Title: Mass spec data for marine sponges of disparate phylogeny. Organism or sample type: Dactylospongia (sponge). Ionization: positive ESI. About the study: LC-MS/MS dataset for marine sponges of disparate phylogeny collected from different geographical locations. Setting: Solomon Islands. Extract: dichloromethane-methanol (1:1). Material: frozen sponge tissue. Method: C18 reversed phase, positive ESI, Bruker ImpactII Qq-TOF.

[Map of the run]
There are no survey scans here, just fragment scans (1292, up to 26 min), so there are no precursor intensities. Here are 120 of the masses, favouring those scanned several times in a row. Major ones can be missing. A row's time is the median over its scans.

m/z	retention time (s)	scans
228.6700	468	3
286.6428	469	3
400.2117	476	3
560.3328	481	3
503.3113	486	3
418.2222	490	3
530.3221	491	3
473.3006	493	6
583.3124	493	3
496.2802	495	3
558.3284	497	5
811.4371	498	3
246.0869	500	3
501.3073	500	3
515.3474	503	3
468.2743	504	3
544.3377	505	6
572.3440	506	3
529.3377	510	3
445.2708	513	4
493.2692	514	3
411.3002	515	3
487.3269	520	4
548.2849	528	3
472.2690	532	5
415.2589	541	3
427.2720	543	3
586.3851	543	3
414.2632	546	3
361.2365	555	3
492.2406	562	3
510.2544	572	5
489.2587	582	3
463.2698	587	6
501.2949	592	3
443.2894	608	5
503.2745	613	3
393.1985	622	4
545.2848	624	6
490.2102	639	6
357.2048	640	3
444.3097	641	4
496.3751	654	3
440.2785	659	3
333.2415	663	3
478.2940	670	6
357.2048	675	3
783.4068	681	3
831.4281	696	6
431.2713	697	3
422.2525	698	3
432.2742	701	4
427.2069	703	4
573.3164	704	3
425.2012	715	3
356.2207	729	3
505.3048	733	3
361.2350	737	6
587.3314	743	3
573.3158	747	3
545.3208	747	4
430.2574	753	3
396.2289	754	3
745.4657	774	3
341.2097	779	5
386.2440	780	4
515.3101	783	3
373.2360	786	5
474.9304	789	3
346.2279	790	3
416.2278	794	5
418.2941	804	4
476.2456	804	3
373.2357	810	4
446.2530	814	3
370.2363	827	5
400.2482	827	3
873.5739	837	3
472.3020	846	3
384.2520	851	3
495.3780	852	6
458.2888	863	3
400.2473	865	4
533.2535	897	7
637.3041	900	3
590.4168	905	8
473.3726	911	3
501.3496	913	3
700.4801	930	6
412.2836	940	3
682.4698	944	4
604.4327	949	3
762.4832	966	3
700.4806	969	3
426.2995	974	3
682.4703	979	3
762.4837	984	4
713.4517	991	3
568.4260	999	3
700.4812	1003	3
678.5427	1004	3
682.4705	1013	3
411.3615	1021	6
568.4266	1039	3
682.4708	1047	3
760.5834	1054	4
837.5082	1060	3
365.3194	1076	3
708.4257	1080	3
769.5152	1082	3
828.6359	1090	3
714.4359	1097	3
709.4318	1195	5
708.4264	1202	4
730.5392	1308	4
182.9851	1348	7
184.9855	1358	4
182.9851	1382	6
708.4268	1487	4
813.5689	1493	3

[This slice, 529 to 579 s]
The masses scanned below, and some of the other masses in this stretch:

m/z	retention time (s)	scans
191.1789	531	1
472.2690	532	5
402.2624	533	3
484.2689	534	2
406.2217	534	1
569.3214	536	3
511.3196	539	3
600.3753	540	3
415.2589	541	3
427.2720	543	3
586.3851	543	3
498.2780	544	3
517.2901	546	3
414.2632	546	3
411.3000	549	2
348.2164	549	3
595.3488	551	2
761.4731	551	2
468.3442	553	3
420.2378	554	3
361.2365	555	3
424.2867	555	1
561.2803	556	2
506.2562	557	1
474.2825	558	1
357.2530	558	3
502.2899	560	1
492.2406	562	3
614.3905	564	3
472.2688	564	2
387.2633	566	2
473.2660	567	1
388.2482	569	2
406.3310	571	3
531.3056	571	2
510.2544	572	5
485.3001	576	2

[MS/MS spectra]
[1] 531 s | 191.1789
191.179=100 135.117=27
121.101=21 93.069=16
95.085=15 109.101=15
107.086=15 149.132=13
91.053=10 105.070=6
Ion formula C14H23+; adduct and structure open. (p = 1.00).
Peaks:
m/z 91.053 C7H7+
m/z 93.069 C7H9+ (loss of C7H14)
m/z 95.085 C7H11+ (loss of C7H12)
m/z 105.070 C8H9+ (loss of C6H14)
m/z 107.086 C8H11+ (loss of C6H12)
m/z 109.101 C8H13+ (loss of C6H10)
m/z 149.132 C11H17+ (loss of C3H6)

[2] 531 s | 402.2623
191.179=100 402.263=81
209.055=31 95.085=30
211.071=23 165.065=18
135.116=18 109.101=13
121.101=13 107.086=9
Ion formula probably C24H36NO4+. (p = 0.51).
Peaks:
m/z 95.085 C7H11+
m/z 107.086 C8H11+
m/z 109.101 C8H13+
m/z 402.263 C24H36NO4+ precursor

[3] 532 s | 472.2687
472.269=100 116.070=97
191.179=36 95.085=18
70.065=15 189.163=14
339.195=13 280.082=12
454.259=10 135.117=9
C27H38NO6+; most likely C27H37NO6 as [M+H]+. No structure assigned. (p = 0.92).
Peaks:
m/z 70.065 C4H8N+
m/z 95.085 C7H11+
m/z 116.070 C5H10NO2+
m/z 189.163 C14H21+
m/z 280.082 C13H14NO6+
m/z 339.195 C22H27O3+
m/z 454.259 C27H36NO5+ (loss of H2O)
m/z 472.269 C27H38NO6+ precursor

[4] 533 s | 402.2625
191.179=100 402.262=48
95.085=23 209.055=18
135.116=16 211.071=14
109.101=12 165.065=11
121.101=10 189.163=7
Ion formula probably C24H36NO4+. (p = 0.51).
Peaks:
m/z 95.085 C7H11+
m/z 109.101 C8H13+
m/z 189.163 C14H21+
m/z 402.262 C24H36NO4+ precursor

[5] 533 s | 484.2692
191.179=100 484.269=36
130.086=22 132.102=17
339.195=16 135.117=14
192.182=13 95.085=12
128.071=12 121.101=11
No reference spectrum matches. Candidate ion formulas, none certain: C28H38NO6+ 0.86. If C28H38NO6+: fragments: 339.195 C22H27O3+, 132.102 C6H14NO2+, 130.086 C6H12NO2+, 128.071 C6H10NO2+, 95.085 C7H11+.

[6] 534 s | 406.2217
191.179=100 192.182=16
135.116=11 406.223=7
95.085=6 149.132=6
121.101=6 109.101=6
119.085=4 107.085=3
Ion formula probably C22H32NO6+. (p = 0.51).
Peaks:
m/z 95.085 C7H11+
m/z 109.101 C8H13+
m/z 119.085 C9H11+
m/z 149.132 C11H17+
m/z 406.223 C22H32NO6+ precursor

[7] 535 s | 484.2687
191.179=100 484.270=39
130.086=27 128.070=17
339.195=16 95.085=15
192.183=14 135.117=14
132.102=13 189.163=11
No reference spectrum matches. Candidate ion formulas, none certain: C28H38NO6+ 0.87. If C28H38NO6+: fragments: 339.195 C22H27O3+, 189.163 C14H21+, 132.102 C6H14NO2+, 130.086 C6H12NO2+, 128.070 C6H10NO2+, 95.085 C7H11+.

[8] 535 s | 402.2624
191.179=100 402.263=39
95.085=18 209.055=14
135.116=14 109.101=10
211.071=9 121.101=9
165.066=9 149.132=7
Ion formula probably C24H36NO4+. (p = 0.51).
Peaks:
m/z 95.085 C7H11+
m/z 109.101 C8H13+
m/z 149.132 C11H17+
m/z 402.263 C24H36NO4+ precursor

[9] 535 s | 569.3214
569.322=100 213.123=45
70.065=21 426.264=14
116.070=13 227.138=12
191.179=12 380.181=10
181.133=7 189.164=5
C32H45N2O7+; most likely C32H44N2O7 as [M+H]+. No structure assigned. (p = 0.73).
Peaks:
m/z 70.065 C4H8N+
m/z 116.070 C5H10NO2+
m/z 181.133 C10H17N2O+
m/z 189.164 C14H21+
m/z 213.123 C10H17N2O3+
m/z 227.138 C11H19N2O3+
m/z 426.264 C26H36NO4+
m/z 569.322 C32H45N2O7+ precursor

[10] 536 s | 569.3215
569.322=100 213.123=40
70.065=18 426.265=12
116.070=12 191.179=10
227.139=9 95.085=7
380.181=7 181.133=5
C32H45N2O7+; most likely C32H44N2O7 as [M+H]+. No structure assigned. (p = 0.73).
Peaks:
m/z 70.065 C4H8N+
m/z 95.085 C7H11+
m/z 116.070 C5H10NO2+
m/z 181.133 C10H17N2O+
m/z 213.123 C10H17N2O3+
m/z 227.139 C11H19N2O3+
m/z 426.265 C26H36NO4+
m/z 569.322 C32H45N2O7+ precursor

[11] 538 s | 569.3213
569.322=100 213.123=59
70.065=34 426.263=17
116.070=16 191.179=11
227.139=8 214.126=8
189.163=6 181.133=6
C32H45N2O7+; most likely C32H44N2O7 as [M+H]+. No structure assigned. (p = 0.73).
Peaks:
m/z 70.065 C4H8N+
m/z 116.070 C5H10NO2+
m/z 181.133 C10H17N2O+
m/z 189.163 C14H21+
m/z 213.123 C10H17N2O3+
m/z 227.139 C11H19N2O3+
m/z 426.263 C26H36NO4+
m/z 569.322 C32H45N2O7+ precursor

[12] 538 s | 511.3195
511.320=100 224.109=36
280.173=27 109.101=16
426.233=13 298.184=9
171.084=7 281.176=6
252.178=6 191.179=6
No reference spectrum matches. Candidate ion formulas, none certain: C27H47N2O5S+ 0.26. Small ions: 109.101 C8H13+.

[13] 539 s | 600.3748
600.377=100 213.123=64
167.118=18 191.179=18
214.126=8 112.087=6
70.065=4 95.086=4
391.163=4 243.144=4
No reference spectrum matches. No formula scored well. Small ions: 95.086 C7H11+, 70.065 C4H8N+.

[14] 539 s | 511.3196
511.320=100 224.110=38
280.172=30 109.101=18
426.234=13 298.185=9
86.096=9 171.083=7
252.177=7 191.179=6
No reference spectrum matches. Candidate ion formulas, none certain: C27H47N2O5S+ 0.24. Small ions: 109.101 C8H13+, 86.096 C5H12N+.

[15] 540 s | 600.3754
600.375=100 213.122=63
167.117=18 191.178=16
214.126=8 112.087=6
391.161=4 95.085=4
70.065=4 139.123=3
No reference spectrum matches. No formula scored well. Small ions: 139.123 C8H15N2+, 95.085 C7H11+, 70.065 C4H8N+.

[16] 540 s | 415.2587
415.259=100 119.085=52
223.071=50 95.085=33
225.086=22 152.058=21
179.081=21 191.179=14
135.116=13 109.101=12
Ion formula probably C27H36NaO2+. This ion alone may not settle the call. (p = 0.56).
Peaks:
m/z 95.085 C7H11+
m/z 109.101 C8H13+
m/z 119.085 C9H11+
m/z 415.259 C27H36NaO2+ precursor

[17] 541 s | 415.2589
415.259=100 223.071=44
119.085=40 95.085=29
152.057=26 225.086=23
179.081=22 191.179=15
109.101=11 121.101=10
Ion formula probably C27H36NaO2+. This ion alone may not settle the call.

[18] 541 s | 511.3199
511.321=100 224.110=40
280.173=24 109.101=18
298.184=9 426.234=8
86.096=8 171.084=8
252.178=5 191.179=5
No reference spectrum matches. Candidate ion formulas, none certain: C27H47N2O5S+ 0.27. Small ions: 109.101 C8H13+, 86.096 C5H12N+.

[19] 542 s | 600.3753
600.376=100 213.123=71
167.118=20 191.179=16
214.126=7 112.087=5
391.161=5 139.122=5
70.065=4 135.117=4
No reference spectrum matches. No formula scored well. Small ions: 70.065 C4H8N+.

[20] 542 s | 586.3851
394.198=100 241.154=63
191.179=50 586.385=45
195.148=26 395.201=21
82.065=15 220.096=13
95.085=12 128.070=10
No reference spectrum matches. No formula scored well. Small ions: 95.085 C7H11+, 82.065 C5H8N+.

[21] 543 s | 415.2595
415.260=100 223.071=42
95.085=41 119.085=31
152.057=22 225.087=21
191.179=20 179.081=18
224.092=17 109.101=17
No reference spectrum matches. Candidate ion formulas, none certain: C24H35N2O4+ 0.23. Small ions: 119.085 C9H11+, 109.101 C8H13+, 95.085 C7H11+.

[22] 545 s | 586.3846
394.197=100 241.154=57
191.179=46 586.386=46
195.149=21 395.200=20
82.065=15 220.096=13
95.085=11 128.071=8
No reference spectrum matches. No formula scored well. Small ions: 95.085 C7H11+, 82.065 C5H8N+.

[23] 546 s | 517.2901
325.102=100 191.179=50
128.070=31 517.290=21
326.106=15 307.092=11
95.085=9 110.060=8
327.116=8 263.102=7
Ion formula probably C28H41N2O7+. (p = 0.65).
Peaks:
m/z 95.085 C7H11+
m/z 110.060 C6H8NO+
m/z 128.070 C6H10NO2+
m/z 263.102 C13H15N2O4+
m/z 307.092 C14H15N2O6+
m/z 325.102 C14H17N2O7+
m/z 327.116 C14H19N2O7+
m/z 517.290 C28H41N2O7+ precursor

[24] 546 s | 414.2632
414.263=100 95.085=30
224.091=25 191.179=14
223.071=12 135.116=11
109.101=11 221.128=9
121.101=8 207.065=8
Ion formula probably C25H36NO4+. (p = 0.65).
Peaks:
m/z 95.085 C7H11+
m/z 109.101 C8H13+
m/z 207.065 C11H11O4+
m/z 224.091 C11H14NO4+
m/z 414.263 C25H36NO4+ precursor

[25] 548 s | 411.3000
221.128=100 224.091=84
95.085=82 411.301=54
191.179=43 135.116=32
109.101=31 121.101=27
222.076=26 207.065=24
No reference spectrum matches. No formula scored well. Small ions: 109.101 C8H13+, 95.085 C7H11+.

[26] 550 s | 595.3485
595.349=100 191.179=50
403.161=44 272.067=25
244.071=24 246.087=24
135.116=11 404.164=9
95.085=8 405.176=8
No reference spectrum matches. No formula scored well. Small ions: 95.085 C7H11+.

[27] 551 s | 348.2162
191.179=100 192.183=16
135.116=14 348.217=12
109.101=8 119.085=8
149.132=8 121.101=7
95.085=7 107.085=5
Ion formula C20H30NO4+; adduct and structure open. (p = 1.00).
Peaks:
m/z 95.085 C7H11+
m/z 107.085 C8H11+
m/z 109.101 C8H13+
m/z 119.085 C9H11+
m/z 149.132 C11H17+
m/z 348.217 C20H30NO4+ precursor

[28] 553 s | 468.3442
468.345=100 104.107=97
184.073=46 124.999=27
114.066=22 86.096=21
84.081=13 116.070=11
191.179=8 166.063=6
Probably LPC O-15:0, C23H50NO6P, as [M+H]+. (p = 0.78).
Peaks:
m/z 84.081 C5H10N+
m/z 86.096 C5H12N+
m/z 104.107 C5H14NO+
m/z 116.070 C5H10NO2+
m/z 124.999 C2H6O4P+
m/z 166.063 C5H13NO3P+
m/z 184.073 C5H15NO4P+
m/z 468.345 C23H51NO6P+ precursor

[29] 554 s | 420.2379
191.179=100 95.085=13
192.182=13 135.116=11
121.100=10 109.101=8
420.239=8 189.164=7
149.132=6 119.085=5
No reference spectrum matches. Candidate ion formulas, none certain: C23H34NO6+ 0.66. If C23H34NO6+: fragment formulas: 189.164 C14H21+, 149.132 C11H17+, 119.085 C9H11+, 109.101 C8H13+, 95.085 C7H11+.

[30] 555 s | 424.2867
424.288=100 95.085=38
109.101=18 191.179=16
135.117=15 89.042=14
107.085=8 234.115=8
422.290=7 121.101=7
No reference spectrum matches. Candidate ion formulas, none certain: C24H42NO3S+ 0.45. Small ions: 107.085 C8H11+, 95.085 C7H11+.

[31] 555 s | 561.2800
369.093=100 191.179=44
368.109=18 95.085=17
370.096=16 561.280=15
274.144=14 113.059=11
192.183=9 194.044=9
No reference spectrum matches. No formula scored well. Small ions: 95.085 C7H11+.

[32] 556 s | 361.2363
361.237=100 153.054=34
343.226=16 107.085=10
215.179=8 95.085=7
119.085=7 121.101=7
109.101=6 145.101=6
C22H33O4+; most likely C22H32O4 as [M+H]+. No structure assigned. (p = 0.95).
Peaks:
m/z 95.085 C7H11+
m/z 107.085 C8H11+
m/z 109.101 C8H13+
m/z 119.085 C9H11+
m/z 145.101 C11H13+
m/z 153.054 C8H9O3+
m/z 215.179 C16H23+
m/z 343.226 C22H31O3+ (loss of H2O)
m/z 361.237 C22H33O4+ precursor

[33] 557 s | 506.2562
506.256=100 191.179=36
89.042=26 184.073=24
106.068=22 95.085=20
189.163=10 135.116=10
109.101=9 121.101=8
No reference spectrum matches. Candidate ion formulas, none certain: C27H40NO6S+ 0.55. If C27H40NO6S+: fragments: 189.163 C14H21+, 109.101 C8H13+, 106.068 C4H12NS+, 95.085 C7H11+, 89.042 C4H9S+.

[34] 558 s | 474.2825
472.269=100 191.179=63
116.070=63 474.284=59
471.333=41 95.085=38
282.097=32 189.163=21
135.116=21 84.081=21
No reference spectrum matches. Candidate ion formulas, none certain: C27H40NO6+ 0.18. Small ions: 116.070 C5H10NO2+, 95.085 C7H11+, 84.081 C5H10N+.

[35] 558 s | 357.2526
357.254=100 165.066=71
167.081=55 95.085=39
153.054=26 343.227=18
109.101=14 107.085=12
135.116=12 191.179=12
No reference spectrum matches. No formula scored well. Small ions: 109.101 C8H13+, 107.085 C8H11+, 95.085 C7H11+.

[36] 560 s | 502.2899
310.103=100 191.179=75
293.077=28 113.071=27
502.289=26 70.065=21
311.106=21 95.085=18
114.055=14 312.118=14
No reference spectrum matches. Candidate ion formulas, none certain: C27H40N3O6+ 0.37. Small ions: 114.055 C5H8NO2+, 113.071 C5H9N2O+, 95.085 C7H11+, 70.065 C4H8N+.

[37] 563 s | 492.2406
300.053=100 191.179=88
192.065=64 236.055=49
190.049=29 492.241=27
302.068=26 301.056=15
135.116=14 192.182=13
C26H38NO6S+; most likely C26H37NO6S as [M+H]+. No structure assigned. (p = 0.95). Likely class: Prenol lipids.
Peaks:
m/z 190.049 C10H8NO3+
m/z 192.065 C10H10NO3+
m/z 236.055 C11H10NO5+
m/z 300.053 C12H14NO6S+
m/z 492.241 C26H38NO6S+ precursor
Possible structures for C26H37NO6S [M+H]+ (probability):
CC1=CCCC2C1(C)CCC(C)C2(C)CC1=C(O)C(=O)C=C(NC(CC[S+](C)[O-])C(=O)O)C1=O (in silico) (0.16)
something else (0.84)

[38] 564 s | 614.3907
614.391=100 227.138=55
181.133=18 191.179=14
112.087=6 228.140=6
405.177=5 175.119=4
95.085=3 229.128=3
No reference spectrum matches. No formula scored well.

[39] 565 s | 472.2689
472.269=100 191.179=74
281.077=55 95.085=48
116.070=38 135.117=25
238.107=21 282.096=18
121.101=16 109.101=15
C27H38NO6+; most likely C27H37NO6 as [M+H]+. No structure assigned. (p = 0.88).
Peaks:
m/z 95.085 C7H11+
m/z 109.101 C8H13+
m/z 116.070 C5H10NO2+
m/z 238.107 C12H16NO4+
m/z 282.096 C13H16NO6+
m/z 472.269 C27H38NO6+ precursor

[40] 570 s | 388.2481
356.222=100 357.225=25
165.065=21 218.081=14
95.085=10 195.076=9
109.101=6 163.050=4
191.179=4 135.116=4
C23H34NO4+; most likely C23H33NO4 as [M+H]+. No structure assigned. (p = 0.97).
Peaks:
m/z 95.085 C7H11+
m/z 109.101 C8H13+
m/z 218.081 C12H12NO3+
m/z 356.222 C22H30NO3+ (loss of CH4O)

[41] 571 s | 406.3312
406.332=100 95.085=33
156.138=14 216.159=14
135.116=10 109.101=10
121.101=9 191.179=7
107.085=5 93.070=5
Ion formula C25H44NO3+; adduct and structure open. (p = 1.00).
Peaks:
m/z 93.070 C7H9+
m/z 95.085 C7H11+
m/z 107.085 C8H11+
m/z 109.101 C8H13+
m/z 156.138 C9H18NO+
m/z 216.159 C11H22NO3+
m/z 406.332 C25H44NO3+ precursor

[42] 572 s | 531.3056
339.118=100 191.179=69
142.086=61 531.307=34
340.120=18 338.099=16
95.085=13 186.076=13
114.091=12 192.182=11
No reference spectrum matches. No formula scored well. Small ions: 95.085 C7H11+.

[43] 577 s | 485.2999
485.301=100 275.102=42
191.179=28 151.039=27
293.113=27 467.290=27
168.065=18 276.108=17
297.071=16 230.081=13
C28H41N2O5+; most likely C28H40N2O5 as [M+H]+. No structure assigned. (p = 0.75).
Peaks:
m/z 151.039 C8H7O3+
m/z 168.065 C8H10NO3+
m/z 230.081 C13H12NO3+
m/z 275.102 C14H15N2O4+
m/z 293.113 C14H17N2O5+
m/z 467.290 C28H39N2O4+ (loss of H2O)
m/z 485.301 C28H41N2O5+ precursor

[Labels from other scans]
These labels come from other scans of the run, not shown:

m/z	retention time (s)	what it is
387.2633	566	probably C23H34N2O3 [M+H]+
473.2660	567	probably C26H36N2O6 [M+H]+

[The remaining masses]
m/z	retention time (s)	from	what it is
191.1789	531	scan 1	C14H23+
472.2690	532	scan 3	probably C27H37NO6 [M+H]+
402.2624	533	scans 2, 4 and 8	tentatively C24H36NO4+
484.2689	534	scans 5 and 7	unknown
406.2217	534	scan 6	tentatively C22H32NO6+
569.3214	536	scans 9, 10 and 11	probably C32H44N2O7 [M+H]+
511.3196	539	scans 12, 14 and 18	unknown
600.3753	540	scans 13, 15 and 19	unknown
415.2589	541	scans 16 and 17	tentatively C27H36NaO2+
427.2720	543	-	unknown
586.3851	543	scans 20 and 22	unknown
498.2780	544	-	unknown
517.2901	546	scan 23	tentatively C28H41N2O7+
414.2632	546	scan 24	tentatively C25H36NO4+
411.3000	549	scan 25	unknown
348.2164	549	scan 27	C20H30NO4+
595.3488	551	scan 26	unknown
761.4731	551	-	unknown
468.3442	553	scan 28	likely LPC O-15:0, C23H50NO6P [M+H]+
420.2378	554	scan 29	unknown
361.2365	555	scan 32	probably C22H32O4 [M+H]+
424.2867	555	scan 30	unknown
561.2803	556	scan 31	unknown
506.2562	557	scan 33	unknown
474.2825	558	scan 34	unknown
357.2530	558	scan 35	unknown
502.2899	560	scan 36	unknown
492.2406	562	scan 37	probably C26H37NO6S [M+H]+
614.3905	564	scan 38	unknown
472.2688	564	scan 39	probably C27H37NO6 [M+H]+
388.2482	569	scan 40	probably C23H33NO4 [M+H]+
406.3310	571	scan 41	C25H44NO3+
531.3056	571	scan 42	unknown
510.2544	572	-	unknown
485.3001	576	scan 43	probably C28H40N2O5 [M+H]+